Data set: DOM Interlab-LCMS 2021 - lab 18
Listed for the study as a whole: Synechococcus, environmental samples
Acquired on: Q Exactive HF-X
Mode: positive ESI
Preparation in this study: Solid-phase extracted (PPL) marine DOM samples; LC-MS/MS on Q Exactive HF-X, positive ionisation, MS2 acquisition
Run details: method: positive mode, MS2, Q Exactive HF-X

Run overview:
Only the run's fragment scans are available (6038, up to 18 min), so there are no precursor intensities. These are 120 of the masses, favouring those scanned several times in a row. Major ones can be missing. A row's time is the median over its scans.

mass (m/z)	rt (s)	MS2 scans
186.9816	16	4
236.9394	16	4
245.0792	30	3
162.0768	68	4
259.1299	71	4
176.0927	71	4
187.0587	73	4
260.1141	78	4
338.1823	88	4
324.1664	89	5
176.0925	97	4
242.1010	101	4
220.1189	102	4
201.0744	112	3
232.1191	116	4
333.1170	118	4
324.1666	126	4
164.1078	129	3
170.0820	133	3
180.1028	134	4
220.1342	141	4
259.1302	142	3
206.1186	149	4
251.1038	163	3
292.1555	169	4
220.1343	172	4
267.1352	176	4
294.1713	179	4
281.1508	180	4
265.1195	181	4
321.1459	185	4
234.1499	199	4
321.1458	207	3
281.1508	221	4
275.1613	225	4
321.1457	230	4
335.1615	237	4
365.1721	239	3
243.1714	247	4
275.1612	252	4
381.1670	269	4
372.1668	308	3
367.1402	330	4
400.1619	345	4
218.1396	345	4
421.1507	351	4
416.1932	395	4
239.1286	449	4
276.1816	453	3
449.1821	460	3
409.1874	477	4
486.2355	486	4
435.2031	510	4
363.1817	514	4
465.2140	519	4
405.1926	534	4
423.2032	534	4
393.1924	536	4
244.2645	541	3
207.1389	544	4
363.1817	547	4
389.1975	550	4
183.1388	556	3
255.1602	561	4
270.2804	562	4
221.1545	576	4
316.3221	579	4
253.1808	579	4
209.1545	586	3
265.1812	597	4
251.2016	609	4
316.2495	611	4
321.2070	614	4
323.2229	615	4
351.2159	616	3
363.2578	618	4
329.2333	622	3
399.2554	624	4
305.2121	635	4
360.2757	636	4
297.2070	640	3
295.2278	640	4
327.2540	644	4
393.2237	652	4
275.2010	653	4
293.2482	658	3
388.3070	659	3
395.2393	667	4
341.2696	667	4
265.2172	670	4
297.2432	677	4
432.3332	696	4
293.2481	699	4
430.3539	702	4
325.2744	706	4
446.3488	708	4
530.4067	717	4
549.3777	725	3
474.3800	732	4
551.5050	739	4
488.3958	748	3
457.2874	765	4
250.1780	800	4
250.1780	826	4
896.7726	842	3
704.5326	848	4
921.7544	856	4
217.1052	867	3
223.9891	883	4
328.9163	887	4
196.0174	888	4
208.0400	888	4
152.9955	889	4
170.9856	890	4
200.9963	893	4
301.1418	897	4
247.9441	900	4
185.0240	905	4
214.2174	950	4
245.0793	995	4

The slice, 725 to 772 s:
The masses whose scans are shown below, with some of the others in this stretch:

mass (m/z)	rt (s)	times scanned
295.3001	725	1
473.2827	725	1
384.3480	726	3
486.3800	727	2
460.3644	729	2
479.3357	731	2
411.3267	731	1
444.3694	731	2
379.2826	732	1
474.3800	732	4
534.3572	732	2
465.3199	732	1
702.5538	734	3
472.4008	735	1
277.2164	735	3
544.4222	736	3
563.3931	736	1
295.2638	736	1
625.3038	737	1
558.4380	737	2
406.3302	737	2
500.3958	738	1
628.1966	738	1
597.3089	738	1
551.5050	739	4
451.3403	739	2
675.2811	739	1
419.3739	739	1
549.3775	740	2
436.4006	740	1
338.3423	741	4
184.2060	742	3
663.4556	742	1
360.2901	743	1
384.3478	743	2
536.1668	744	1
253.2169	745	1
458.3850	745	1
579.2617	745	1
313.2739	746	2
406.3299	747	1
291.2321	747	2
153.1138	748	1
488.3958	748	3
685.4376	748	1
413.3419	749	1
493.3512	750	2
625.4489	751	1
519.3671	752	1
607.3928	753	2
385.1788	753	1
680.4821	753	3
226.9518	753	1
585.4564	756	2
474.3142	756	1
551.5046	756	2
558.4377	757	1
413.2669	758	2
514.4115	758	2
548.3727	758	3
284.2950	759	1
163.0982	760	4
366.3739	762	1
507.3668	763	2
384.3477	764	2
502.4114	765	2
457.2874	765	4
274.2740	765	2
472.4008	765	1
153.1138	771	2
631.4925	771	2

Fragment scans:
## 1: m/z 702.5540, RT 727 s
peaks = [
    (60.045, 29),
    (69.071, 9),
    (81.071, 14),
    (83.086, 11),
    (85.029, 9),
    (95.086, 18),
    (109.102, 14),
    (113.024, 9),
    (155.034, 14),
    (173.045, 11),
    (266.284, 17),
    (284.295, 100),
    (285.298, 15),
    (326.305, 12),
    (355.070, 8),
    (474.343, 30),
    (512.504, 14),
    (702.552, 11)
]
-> Ion formula probably C39H76NO9+.
Peak assignments:
  702.552 = C39H76NO9+ precursor
  512.504 = C32H66NO3+
  474.343 = C25H48NO7+
  326.305 = C20H40NO2+
  284.295 = C18H38NO+
  266.284 = C18H36N+
  173.045 = C7H9O5+
  155.034 = C7H7O4+
  113.024 = C5H5O3+
  109.102 = C8H13+
  95.086 = C7H11+
  85.029 = C4H5O2+
  83.086 = C6H11+
  81.071 = C6H9+
  69.071 = C5H9+
  60.045 = C2H6NO+

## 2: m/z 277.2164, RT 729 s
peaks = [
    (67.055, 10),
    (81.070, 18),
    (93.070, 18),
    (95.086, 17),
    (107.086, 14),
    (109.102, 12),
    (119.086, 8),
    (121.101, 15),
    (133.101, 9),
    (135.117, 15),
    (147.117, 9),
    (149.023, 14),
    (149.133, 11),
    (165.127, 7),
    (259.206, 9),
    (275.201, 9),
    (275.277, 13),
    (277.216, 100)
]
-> Ion formula C18H29O2+; adduct and structure open.
Peak assignments:
  277.216 = C18H29O2+ precursor
  259.206 = C18H27O+ (H2O lost)
  165.127 = C11H17O+
  149.133 = C11H17+
  147.117 = C11H15+
  135.117 = C10H15+
  133.101 = C10H13+
  121.101 = C9H13+
  119.086 = C9H11+
  109.102 = C8H13+
  107.086 = C8H11+
  95.086 = C7H11+
  93.070 = C7H9+
  81.070 = C6H9+
  67.055 = C5H7+

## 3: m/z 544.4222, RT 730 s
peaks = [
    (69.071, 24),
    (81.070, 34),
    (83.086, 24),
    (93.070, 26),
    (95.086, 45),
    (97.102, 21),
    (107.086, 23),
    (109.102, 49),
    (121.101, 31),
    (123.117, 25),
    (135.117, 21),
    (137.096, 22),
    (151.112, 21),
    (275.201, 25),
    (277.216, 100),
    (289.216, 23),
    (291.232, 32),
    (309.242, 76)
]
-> Ion formula probably C30H58NO7+.
Peak assignments:
  309.242 = C19H33O3+
  291.232 = C19H31O2+
  289.216 = C19H29O2+
  277.216 = C18H29O2+
  275.201 = C18H27O2+
  151.112 = C10H15O+
  137.096 = C9H13O+
  135.117 = C10H15+
  123.117 = C9H15+
  121.101 = C9H13+
  109.102 = C8H13+
  107.086 = C8H11+
  97.102 = C7H13+
  95.086 = C7H11+
  93.070 = C7H9+
  83.086 = C6H11+
  81.070 = C6H9+
  69.071 = C5H9+

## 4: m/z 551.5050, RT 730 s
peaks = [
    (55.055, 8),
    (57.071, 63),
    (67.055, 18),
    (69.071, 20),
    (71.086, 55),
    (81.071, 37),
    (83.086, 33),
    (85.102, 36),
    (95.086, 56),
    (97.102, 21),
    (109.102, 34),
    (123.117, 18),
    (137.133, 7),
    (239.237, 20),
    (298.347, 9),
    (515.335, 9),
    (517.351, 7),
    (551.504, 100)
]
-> Ion formula C35H67O4+; adduct and structure open.
Peak assignments:
  551.504 = C35H67O4+ precursor
  239.237 = C16H31O+
  137.133 = C10H17+
  123.117 = C9H15+
  109.102 = C8H13+
  97.102 = C7H13+
  95.086 = C7H11+
  85.102 = C6H13+
  83.086 = C6H11+
  81.071 = C6H9+
  71.086 = C5H11+
  69.071 = C5H9+
  67.055 = C5H7+
  57.071 = C4H9+
  55.055 = C4H7+

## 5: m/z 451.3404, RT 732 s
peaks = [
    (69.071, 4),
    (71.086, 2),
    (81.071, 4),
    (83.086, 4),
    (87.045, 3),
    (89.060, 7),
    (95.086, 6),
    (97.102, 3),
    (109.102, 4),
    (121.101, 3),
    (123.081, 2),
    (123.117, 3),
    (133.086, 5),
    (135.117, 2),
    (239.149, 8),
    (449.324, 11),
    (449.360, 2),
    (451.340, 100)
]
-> Tentative formulas, best first: C22H47N2O7+, score 0.18. Low-mass fragments fit 135.117 C10H15+, 123.117 C9H15+, 121.101 C9H13+, 109.102 C8H13+, 97.102 C7H13+, 95.086 C7H11+, 89.060 C4H9O2+, 87.045 C4H7O2+, 83.086 C6H11+, 81.071 C6H9+, 71.086 C5H11+, 69.071 C5H9+.

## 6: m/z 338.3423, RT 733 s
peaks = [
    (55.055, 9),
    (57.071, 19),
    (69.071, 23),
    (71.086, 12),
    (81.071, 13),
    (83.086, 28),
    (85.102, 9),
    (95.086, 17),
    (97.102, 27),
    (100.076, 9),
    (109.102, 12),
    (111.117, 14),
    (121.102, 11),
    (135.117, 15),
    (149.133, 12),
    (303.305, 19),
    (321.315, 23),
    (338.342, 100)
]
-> Ion formula C22H44NO+; adduct and structure open.
Peak assignments:
  338.342 = C22H44NO+ precursor
  321.315 = C22H41O+ (NH3 lost)
  303.305 = C22H39+ (H2O + NH3 lost)
  149.133 = C11H17+
  135.117 = C10H15+
  121.102 = C9H13+
  111.117 = C8H15+
  109.102 = C8H13+
  100.076 = C5H10NO+
  97.102 = C7H13+
  95.086 = C7H11+
  85.102 = C6H13+
  83.086 = C6H11+
  81.071 = C6H9+
  71.086 = C5H11+
  69.071 = C5H9+
  57.071 = C4H9+
  55.055 = C4H7+

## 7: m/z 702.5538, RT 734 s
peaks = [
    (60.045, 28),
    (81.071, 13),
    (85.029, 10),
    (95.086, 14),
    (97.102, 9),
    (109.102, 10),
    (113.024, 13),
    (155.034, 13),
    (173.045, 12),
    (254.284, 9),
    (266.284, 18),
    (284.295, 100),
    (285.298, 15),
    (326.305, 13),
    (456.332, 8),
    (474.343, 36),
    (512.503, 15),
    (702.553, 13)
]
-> Ion formula probably C39H76NO9+.
Peak assignments:
  702.553 = C39H76NO9+ precursor
  512.503 = C32H66NO3+
  474.343 = C25H48NO7+
  456.332 = C25H46NO6+
  326.305 = C20H40NO2+
  284.295 = C18H38NO+
  266.284 = C18H36N+
  254.284 = C17H36N+
  173.045 = C7H9O5+
  155.034 = C7H7O4+
  113.024 = C5H5O3+
  109.102 = C8H13+
  97.102 = C7H13+
  95.086 = C7H11+
  85.029 = C4H5O2+
  81.071 = C6H9+
  60.045 = C2H6NO+

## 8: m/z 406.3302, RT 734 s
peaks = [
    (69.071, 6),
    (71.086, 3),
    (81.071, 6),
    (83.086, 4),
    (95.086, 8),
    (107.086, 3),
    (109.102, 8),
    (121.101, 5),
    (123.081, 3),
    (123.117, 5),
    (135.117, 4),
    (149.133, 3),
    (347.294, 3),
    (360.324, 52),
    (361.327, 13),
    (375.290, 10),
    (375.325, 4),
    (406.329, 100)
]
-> Ion formula probably C23H45NNaO3+. Another ion of the same compound would help confirm this.
Peak assignments:
  406.329 = C23H45NNaO3+ precursor
  375.290 = C22H40NaO3+ (CH5N lost)
  360.324 = C22H43NNaO+ (CH2O2 lost)
  149.133 = C11H17+
  135.117 = C10H15+
  123.117 = C9H15+
  123.081 = C8H11O+
  121.101 = C9H13+
  109.102 = C8H13+
  107.086 = C8H11+
  95.086 = C7H11+
  83.086 = C6H11+
  81.071 = C6H9+
  71.086 = C5H11+
  69.071 = C5H9+

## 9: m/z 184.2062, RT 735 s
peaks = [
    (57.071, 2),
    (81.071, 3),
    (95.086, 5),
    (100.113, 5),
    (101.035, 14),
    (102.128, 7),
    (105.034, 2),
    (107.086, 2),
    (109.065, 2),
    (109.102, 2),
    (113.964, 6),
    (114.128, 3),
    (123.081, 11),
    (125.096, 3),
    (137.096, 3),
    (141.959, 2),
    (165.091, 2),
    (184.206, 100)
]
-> Ion formula probably C12H26N+.

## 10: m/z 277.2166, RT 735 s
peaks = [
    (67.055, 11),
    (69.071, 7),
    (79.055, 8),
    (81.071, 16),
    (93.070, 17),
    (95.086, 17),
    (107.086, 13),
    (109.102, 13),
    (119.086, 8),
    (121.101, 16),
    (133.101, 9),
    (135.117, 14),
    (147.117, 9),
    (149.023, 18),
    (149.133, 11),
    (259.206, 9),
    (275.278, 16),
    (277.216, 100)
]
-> Ion formula C18H29O2+; adduct and structure open.
Peak assignments:
  277.216 = C18H29O2+ precursor
  259.206 = C18H27O+ (H2O lost)
  149.133 = C11H17+
  147.117 = C11H15+
  135.117 = C10H15+
  133.101 = C10H13+
  121.101 = C9H13+
  119.086 = C9H11+
  109.102 = C8H13+
  107.086 = C8H11+
  95.086 = C7H11+
  93.070 = C7H9+
  81.071 = C6H9+
  79.055 = C6H7+
  69.071 = C5H9+
  67.055 = C5H7+

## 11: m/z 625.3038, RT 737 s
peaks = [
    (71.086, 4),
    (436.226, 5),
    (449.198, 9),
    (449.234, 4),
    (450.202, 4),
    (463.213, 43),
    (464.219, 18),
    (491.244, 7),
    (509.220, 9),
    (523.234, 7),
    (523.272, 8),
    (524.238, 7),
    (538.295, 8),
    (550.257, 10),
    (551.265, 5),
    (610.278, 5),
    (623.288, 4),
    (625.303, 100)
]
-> Low-mass fragments fit 71.086 C5H11+.

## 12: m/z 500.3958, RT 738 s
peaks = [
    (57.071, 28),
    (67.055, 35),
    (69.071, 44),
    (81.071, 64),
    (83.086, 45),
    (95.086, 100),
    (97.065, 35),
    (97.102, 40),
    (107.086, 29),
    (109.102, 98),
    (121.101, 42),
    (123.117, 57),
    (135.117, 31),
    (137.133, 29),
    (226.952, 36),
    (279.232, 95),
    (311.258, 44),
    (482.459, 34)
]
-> Ion formula probably C28H54NO6+.
Peak assignments:
  311.258 = C19H35O3+
  279.232 = C18H31O2+
  137.133 = C10H17+
  135.117 = C10H15+
  123.117 = C9H15+
  121.101 = C9H13+
  109.102 = C8H13+
  107.086 = C8H11+
  97.102 = C7H13+
  97.065 = C6H9O+
  95.086 = C7H11+
  83.086 = C6H11+
  81.071 = C6H9+
  69.071 = C5H9+
  67.055 = C5H7+
  57.071 = C4H9+

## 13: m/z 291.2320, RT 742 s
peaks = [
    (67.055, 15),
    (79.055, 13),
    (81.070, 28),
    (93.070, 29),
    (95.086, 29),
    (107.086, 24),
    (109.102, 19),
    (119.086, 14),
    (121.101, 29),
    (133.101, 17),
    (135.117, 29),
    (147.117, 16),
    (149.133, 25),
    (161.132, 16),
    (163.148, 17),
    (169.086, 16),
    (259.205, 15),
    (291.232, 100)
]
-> Ion formula C19H31O2+; adduct and structure open. Class: Fatty Acyls.
Peak assignments:
  291.232 = C19H31O2+ precursor
  259.205 = C18H27O+ (CH4O lost)
  163.148 = C12H19+
  161.132 = C12H17+
  149.133 = C11H17+
  147.117 = C11H15+
  135.117 = C10H15+
  133.101 = C10H13+
  121.101 = C9H13+
  119.086 = C9H11+
  109.102 = C8H13+
  107.086 = C8H11+
  95.086 = C7H11+
  93.070 = C7H9+
  81.070 = C6H9+
  79.055 = C6H7+
  67.055 = C5H7+

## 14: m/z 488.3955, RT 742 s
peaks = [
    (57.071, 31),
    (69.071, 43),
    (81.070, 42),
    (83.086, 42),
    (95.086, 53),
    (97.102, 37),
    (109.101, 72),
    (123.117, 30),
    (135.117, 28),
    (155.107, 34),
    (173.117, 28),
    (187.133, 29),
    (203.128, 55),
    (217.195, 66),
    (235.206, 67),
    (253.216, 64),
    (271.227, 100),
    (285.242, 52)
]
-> Ion formula C27H54NO6+; adduct and structure open.
Peak assignments:
  285.242 = C17H33O3+
  271.227 = C16H31O3+
  253.216 = C16H29O2+
  235.206 = C16H27O+
  217.195 = C16H25+
  203.128 = C10H19O4+
  187.133 = C10H19O3+
  173.117 = C9H17O3+
  155.107 = C9H15O2+
  135.117 = C10H15+
  123.117 = C9H15+
  109.101 = C8H13+
  97.102 = C7H13+
  95.086 = C7H11+
  83.086 = C6H11+
  81.070 = C6H9+
  69.071 = C5H9+
  57.071 = C4H9+

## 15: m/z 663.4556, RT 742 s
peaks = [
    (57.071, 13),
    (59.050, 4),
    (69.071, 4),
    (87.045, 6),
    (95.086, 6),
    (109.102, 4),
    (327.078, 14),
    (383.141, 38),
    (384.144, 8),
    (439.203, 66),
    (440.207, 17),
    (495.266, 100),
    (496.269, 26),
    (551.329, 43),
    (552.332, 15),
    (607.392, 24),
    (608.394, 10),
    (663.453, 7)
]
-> Formula C42H63O4P, ion [M+H]+. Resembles Tris(2,4-di-tert-butylphenyl)phosphate (CC(C)(C)c1ccc(OP(=O)(Oc2ccc(C(C)(C)C)cc2C(C)(C)C)Oc2ccc(C(C)(C)C)cc2C(C)(C)C)c(C(C)(C)C)c1) but not peak for peak; possibly an isomer.
Peak assignments:
  663.453 = C42H64O4P+ precursor
  607.392 = C38H56O4P+ (C4H8 lost)
  551.329 = C34H48O4P+
  495.266 = C30H40O4P+
  439.203 = C26H32O4P+
  383.141 = C22H24O4P+
  327.078 = C18H16O4P+

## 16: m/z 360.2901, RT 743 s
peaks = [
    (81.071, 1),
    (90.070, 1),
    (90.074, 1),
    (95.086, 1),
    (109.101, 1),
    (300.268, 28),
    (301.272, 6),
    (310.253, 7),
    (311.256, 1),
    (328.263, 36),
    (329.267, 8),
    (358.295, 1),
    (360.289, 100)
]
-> Ion formula C23H38NO2+; adduct and structure open.
Peak assignments:
  360.289 = C23H38NO2+ precursor
  328.263 = C22H34NO+ (CH4O lost)
  310.253 = C22H32N+
  300.268 = C21H34N+ (C2H4O2 lost)

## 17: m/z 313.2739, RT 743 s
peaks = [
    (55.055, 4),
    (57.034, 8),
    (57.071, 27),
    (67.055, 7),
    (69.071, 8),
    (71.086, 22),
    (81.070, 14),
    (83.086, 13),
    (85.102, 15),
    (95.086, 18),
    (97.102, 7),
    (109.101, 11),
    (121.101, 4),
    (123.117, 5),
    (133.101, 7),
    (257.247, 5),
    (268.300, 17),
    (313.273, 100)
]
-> Probably MG 16:0, C19H38O4, as [M+H-H2O]+.
Peak assignments:
  313.273 = C19H37O3+ precursor
  257.247 = C16H33O2+ (C3H4O lost)
  133.101 = C10H13+
  123.117 = C9H15+
  121.101 = C9H13+
  109.101 = C8H13+
  97.102 = C7H13+
  95.086 = C7H11+
  85.102 = C6H13+
  83.086 = C6H11+
  81.070 = C6H9+
  71.086 = C5H11+
  69.071 = C5H9+
  67.055 = C5H7+
  57.071 = C4H9+
  57.034 = C3H5O+
  55.055 = C4H7+

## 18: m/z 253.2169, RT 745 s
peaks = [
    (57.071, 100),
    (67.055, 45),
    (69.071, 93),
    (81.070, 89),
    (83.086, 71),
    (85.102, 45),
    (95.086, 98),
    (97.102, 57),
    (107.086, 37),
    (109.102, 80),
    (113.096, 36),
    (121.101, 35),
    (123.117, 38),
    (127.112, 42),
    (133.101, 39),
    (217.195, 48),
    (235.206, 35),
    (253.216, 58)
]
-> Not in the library, but it fragments like FA 18:1 offset by -30.0470 = -C2H6. Ion C16H29O2+, neutral C16H28O2. The scaffold is a hypothesis.
Peak assignments:
  253.216 = C16H29O2+ precursor
  235.206 = C16H27O+ (H2O lost)
  217.195 = C16H25+ (2 H2O lost)
  133.101 = C10H13+
  127.112 = C8H15O+
  123.117 = C9H15+
  121.101 = C9H13+
  113.096 = C7H13O+
  109.102 = C8H13+
  107.086 = C8H11+
  97.102 = C7H13+
  95.086 = C7H11+
  85.102 = C6H13+
  83.086 = C6H11+
  81.070 = C6H9+
  69.071 = C5H9+
  67.055 = C5H7+
  57.071 = C4H9+

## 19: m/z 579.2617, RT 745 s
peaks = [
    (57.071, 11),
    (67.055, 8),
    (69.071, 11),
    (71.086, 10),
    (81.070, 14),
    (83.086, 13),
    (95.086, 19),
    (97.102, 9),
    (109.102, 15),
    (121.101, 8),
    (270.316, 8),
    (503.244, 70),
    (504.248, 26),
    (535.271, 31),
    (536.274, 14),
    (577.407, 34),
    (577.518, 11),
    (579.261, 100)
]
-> Mass differences fit CO2 to 535.271. Low-mass fragments fit 121.101 C9H13+, 109.102 C8H13+, 97.102 C7H13+, 95.086 C7H11+, 83.086 C6H11+, 81.070 C6H9+, 71.086 C5H11+, 69.071 C5H9+, 67.055 C5H7+, 57.071 C4H9+.

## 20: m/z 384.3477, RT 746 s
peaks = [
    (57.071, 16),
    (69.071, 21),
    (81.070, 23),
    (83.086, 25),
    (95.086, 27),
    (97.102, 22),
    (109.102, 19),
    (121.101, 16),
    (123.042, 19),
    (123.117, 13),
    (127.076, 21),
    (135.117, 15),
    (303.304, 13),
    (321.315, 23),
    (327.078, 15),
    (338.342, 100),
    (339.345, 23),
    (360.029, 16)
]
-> Ion formula C23H46NO3+; adduct and structure open.
Peak assignments:
  338.342 = C22H44NO+ (CH2O2 lost)
  321.315 = C22H41O+ (CH5NO2 lost)
  303.304 = C22H39+
  135.117 = C10H15+
  127.076 = C7H11O2+
  123.117 = C9H15+
  121.101 = C9H13+
  109.102 = C8H13+
  97.102 = C7H13+
  95.086 = C7H11+
  83.086 = C6H11+
  81.070 = C6H9+
  69.071 = C5H9+
  57.071 = C4H9+

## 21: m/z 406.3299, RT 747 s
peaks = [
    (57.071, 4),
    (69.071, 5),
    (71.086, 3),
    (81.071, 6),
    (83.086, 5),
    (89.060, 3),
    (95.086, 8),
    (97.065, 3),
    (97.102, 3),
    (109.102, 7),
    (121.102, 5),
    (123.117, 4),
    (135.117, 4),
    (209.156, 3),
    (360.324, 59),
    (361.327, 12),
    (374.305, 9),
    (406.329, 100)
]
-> Ion formula C23H45NNaO3+; adduct and structure open. Another ion of the same compound would help confirm this.
Peak assignments:
  406.329 = C23H45NNaO3+ precursor
  374.305 = C22H41NNaO2+ (CH4O lost)
  360.324 = C22H43NNaO+ (CH2O2 lost)
  135.117 = C10H15+
  123.117 = C9H15+
  121.102 = C9H13+
  109.102 = C8H13+
  97.102 = C7H13+
  97.065 = C6H9O+
  95.086 = C7H11+
  83.086 = C6H11+
  81.071 = C6H9+
  71.086 = C5H11+
  69.071 = C5H9+
  57.071 = C4H9+

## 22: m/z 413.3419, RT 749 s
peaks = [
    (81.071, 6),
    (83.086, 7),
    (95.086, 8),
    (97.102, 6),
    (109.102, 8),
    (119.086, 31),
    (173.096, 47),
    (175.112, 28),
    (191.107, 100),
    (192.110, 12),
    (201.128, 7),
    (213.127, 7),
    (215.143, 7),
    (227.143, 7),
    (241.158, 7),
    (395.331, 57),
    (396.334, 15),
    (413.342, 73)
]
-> Likely formula C28H44O2 ([M+H]+, ion C28H45O2+).
Peak assignments:
  413.342 = C28H45O2+ precursor
  395.331 = C28H43O+ (H2O lost)
  241.158 = C17H21O+
  227.143 = C16H19O+
  215.143 = C15H19O+
  213.127 = C15H17O+
  201.128 = C14H17O+
  191.107 = C12H15O2+
  175.112 = C12H15O+
  173.096 = C12H13O+
  119.086 = C9H11+
  109.102 = C8H13+
  97.102 = C7H13+
  95.086 = C7H11+
  83.086 = C6H11+
  81.071 = C6H9+
Possible structures for C28H44O2 [M+H]+ (probability):
  CC(C)C(C)CCC(C)C1CCC2C3=C(CCC21C)C1(C)CCC(O)CC1=CC3=O (in silico): 0.20
  not listed: 0.80

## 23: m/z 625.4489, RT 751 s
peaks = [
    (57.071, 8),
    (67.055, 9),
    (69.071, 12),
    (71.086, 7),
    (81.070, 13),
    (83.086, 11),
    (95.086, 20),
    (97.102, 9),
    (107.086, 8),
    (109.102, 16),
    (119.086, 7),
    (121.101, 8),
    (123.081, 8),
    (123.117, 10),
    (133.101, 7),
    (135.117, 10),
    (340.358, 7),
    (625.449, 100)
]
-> Tentative formulas, best first: C39H61O6+, score 0.63. If right, neutral C39H60O6, [M+H]+. Assuming C39H61O6+: fragments: 135.117 C10H15+, 133.101 C10H13+, 123.117 C9H15+, 123.081 C8H11O+, 121.101 C9H13+, 119.086 C9H11+, 109.102 C8H13+, 107.086 C8H11+, 97.102 C7H13+, 95.086 C7H11+, 83.086 C6H11+, 81.070 C6H9+, 71.086 C5H11+, 69.071 C5H9+, 67.055 C5H7+, 57.071 C4H9+.

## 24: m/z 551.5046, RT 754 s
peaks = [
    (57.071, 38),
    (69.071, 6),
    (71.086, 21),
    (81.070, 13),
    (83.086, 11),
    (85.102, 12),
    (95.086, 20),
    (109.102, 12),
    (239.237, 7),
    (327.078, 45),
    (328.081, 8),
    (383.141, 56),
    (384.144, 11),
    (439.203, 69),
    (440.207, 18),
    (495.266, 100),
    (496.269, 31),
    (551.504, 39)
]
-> Ion formula C35H67O4+; adduct and structure open. A better scan would help confirm this. Some main peaks are unassigned, so the spectrum may be mixed.

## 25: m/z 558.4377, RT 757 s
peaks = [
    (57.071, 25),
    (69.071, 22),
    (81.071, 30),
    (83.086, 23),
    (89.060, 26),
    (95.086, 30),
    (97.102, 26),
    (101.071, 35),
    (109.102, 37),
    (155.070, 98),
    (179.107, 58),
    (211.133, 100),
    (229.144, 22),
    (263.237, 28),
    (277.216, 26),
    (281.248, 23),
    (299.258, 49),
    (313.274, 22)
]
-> Ion formula probably C31H60NO7+. A better scan would help confirm this.
Peak assignments:
  313.274 = C19H37O3+
  299.258 = C18H35O3+
  281.248 = C18H33O2+
  277.216 = C18H29O2+
  263.237 = C18H31O+
  229.144 = C12H21O4+
  211.133 = C12H19O3+
  179.107 = C11H15O2+
  155.070 = C8H11O3+
  109.102 = C8H13+
  97.102 = C7H13+
  95.086 = C7H11+
  83.086 = C6H11+
  81.071 = C6H9+
  69.071 = C5H9+
  57.071 = C4H9+

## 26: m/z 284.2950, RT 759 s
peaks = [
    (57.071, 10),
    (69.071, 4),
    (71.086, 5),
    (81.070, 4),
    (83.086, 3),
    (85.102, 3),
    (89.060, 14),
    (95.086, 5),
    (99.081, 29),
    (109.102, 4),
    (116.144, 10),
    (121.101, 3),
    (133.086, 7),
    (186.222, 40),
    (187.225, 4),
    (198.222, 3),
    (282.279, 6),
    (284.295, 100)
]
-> Likely formula C18H37NO ([M+H]+, ion C18H38NO+).
Peak assignments:
  284.295 = C18H38NO+ precursor
  198.222 = C13H28N+ (C5H10O lost)
  186.222 = C12H28N+ (C6H10O lost)
  121.101 = C9H13+
  116.144 = C7H18N+
  109.102 = C8H13+
  99.081 = C6H11O+
  95.086 = C7H11+
  85.102 = C6H13+
  83.086 = C6H11+
  81.070 = C6H9+
  71.086 = C5H11+
  69.071 = C5H9+
  57.071 = C4H9+

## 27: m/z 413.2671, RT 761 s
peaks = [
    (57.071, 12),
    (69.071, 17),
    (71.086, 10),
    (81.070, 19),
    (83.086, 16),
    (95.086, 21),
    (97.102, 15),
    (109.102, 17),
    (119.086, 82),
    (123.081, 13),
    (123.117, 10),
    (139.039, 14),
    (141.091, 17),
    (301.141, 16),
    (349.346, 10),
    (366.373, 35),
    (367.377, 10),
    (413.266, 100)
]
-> Ion formula probably C24H38NaO4+.
Peak assignments:
  413.266 = C24H38NaO4+ precursor
  301.141 = C16H22NaO4+
  141.091 = C8H13O2+
  139.039 = C7H7O3+
  123.117 = C9H15+
  123.081 = C8H11O+
  119.086 = C9H11+
  109.102 = C8H13+
  97.102 = C7H13+
  95.086 = C7H11+
  83.086 = C6H11+
  81.070 = C6H9+
  71.086 = C5H11+
  69.071 = C5H9+
  57.071 = C4H9+

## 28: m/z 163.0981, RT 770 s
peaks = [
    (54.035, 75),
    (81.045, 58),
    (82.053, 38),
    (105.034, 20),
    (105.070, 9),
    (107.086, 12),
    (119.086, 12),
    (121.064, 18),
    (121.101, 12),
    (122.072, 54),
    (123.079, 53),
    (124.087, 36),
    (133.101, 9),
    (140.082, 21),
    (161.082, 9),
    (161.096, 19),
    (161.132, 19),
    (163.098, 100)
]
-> Ion formula C8H11N4+; adduct and structure open.
Peak assignments:
  163.098 = C8H11N4+ precursor
  124.087 = C6H10N3+ (C2HN lost)
  123.079 = C6H9N3+•
  122.072 = C6H8N3+ (C2H3N lost)
  121.064 = C6H7N3+•
  81.045 = C4H5N2+ (C4H6N2 lost)
  54.035 = C3H4N+

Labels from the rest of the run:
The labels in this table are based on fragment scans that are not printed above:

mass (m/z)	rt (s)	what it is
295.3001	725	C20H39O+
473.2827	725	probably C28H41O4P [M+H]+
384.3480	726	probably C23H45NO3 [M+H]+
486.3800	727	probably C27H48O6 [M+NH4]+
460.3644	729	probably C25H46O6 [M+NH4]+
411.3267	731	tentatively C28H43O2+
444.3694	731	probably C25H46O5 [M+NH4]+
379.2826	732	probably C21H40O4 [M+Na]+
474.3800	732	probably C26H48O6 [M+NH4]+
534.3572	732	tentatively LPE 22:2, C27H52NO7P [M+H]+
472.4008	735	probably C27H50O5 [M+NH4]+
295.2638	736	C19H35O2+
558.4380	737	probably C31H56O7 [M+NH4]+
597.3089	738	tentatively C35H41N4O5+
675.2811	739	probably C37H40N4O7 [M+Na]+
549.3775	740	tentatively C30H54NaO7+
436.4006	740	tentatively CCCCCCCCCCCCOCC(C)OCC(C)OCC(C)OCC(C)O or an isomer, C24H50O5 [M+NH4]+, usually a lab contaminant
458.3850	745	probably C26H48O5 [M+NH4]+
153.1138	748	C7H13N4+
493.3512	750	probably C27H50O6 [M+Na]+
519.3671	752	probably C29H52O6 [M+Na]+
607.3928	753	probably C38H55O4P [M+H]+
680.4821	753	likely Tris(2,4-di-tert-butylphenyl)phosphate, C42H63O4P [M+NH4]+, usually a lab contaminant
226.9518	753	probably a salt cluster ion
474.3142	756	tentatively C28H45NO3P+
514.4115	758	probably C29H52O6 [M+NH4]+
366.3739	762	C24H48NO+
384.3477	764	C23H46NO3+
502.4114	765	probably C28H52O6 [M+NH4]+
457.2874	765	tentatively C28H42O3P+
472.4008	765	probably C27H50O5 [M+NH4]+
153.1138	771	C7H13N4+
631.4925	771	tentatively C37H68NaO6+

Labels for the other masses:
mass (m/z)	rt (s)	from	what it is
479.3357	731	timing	probably [M+Na]+ of the molecule that gives 474.3800 (C26H48O6)
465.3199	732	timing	probably [M+Na]+ of the molecule that gives 460.3644 (C25H46O6)
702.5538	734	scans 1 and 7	tentatively C39H76NO9+
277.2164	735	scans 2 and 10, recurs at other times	C18H29O2+ (perhaps background, or a peak's tail)
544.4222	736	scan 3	tentatively C30H58NO7+
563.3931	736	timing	probably [M+Na]+ of the molecule that gives 558.4380 (C31H56O7)
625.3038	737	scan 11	not assigned
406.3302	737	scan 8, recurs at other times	tentatively C23H45NNaO3+ (perhaps background, or a peak's tail)
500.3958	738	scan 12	tentatively C28H54NO6+
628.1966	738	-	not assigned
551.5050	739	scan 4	C35H67O4+
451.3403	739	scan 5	not assigned
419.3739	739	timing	probably [M+H]+ of the molecule that gives 436.4006 (tentatively CCCCCCCCCCCCOCC(C)OCC(C)OCC(C)OCC(C)O or an isomer), usually a lab contaminant
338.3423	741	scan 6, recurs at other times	C22H44NO+ (perhaps background, or a peak's tail)
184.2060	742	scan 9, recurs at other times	tentatively C12H26N+ (perhaps background, or a peak's tail)
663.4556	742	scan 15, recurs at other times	tentatively Tris(2,4-di-tert-butylphenyl)phosphate or an isomer, C42H63O4P [M+H]+, usually a lab contaminant (perhaps background, or a peak's tail)
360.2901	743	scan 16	C23H38NO2+
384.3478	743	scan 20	C23H46NO3+
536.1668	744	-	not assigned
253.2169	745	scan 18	C16H29O2+
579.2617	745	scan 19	not assigned
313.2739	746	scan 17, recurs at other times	likely MG 16:0, C19H38O4 [M+H-H2O]+ (perhaps background, or a peak's tail)
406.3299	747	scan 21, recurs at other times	probably C23H45NNaO3+ (perhaps background, or a peak's tail)
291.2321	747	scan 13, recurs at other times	C19H31O2+ (perhaps background, or a peak's tail)
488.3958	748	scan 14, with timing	probably [M+NH4]+ of the molecule that gives 493.3512 (C27H50O6)
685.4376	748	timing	probably [M+Na]+ of the molecule that gives 680.4821 (likely Tris(2,4-di-tert-butylphenyl)phosphate), usually a lab contaminant
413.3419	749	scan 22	probably C28H44O2 [M+H]+
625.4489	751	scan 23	not assigned
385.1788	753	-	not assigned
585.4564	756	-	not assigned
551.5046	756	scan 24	probably C35H67O4+ (the spectrum may be mixed)
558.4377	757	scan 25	tentatively C31H60NO7+
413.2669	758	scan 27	tentatively C24H38NaO4+
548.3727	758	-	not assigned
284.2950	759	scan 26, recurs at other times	probably C18H37NO [M+H]+ (perhaps background, or a peak's tail)
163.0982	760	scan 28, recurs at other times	C8H11N4+ (perhaps background, or a peak's tail)
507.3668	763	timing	probably [M+Na]+ of the molecule that gives 502.4114 (C28H52O6)
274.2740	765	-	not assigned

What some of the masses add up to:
- At 729 s, 2 masses probably come from one molecule, C25H46O6: 460.3644 [M+NH4]+ and 465.3199 [M+Na]+.
- At 732 s, 2 masses probably come from one molecule, C26H48O6: 474.3800 [M+NH4]+ and 479.3357 [M+Na]+.
- At 737 s, 2 masses probably come from one molecule, C31H56O7: 558.4380 [M+NH4]+ and 563.3931 [M+Na]+.
- At 740 s, 2 masses probably come from one molecule, tentatively CCCCCCCCCCCCOCC(C)OCC(C)OCC(C)OCC(C)O or an isomer (C24H50O5), usually a lab contaminant: 436.4006 [M+NH4]+ and 419.3739 [M+H]+.
- At 750 s, 2 masses probably come from one molecule, C27H50O6: 493.3512 [M+Na]+ and 488.3958 [M+NH4]+.
- At 753 s, 2 masses probably come from one molecule, likely Tris(2,4-di-tert-butylphenyl)phosphate (C42H63O4P), usually a lab contaminant: 680.4821 [M+NH4]+ and 685.4376 [M+Na]+.
- At 765 s, 2 masses probably come from one molecule, C28H52O6: 502.4114 [M+NH4]+ and 507.3668 [M+Na]+.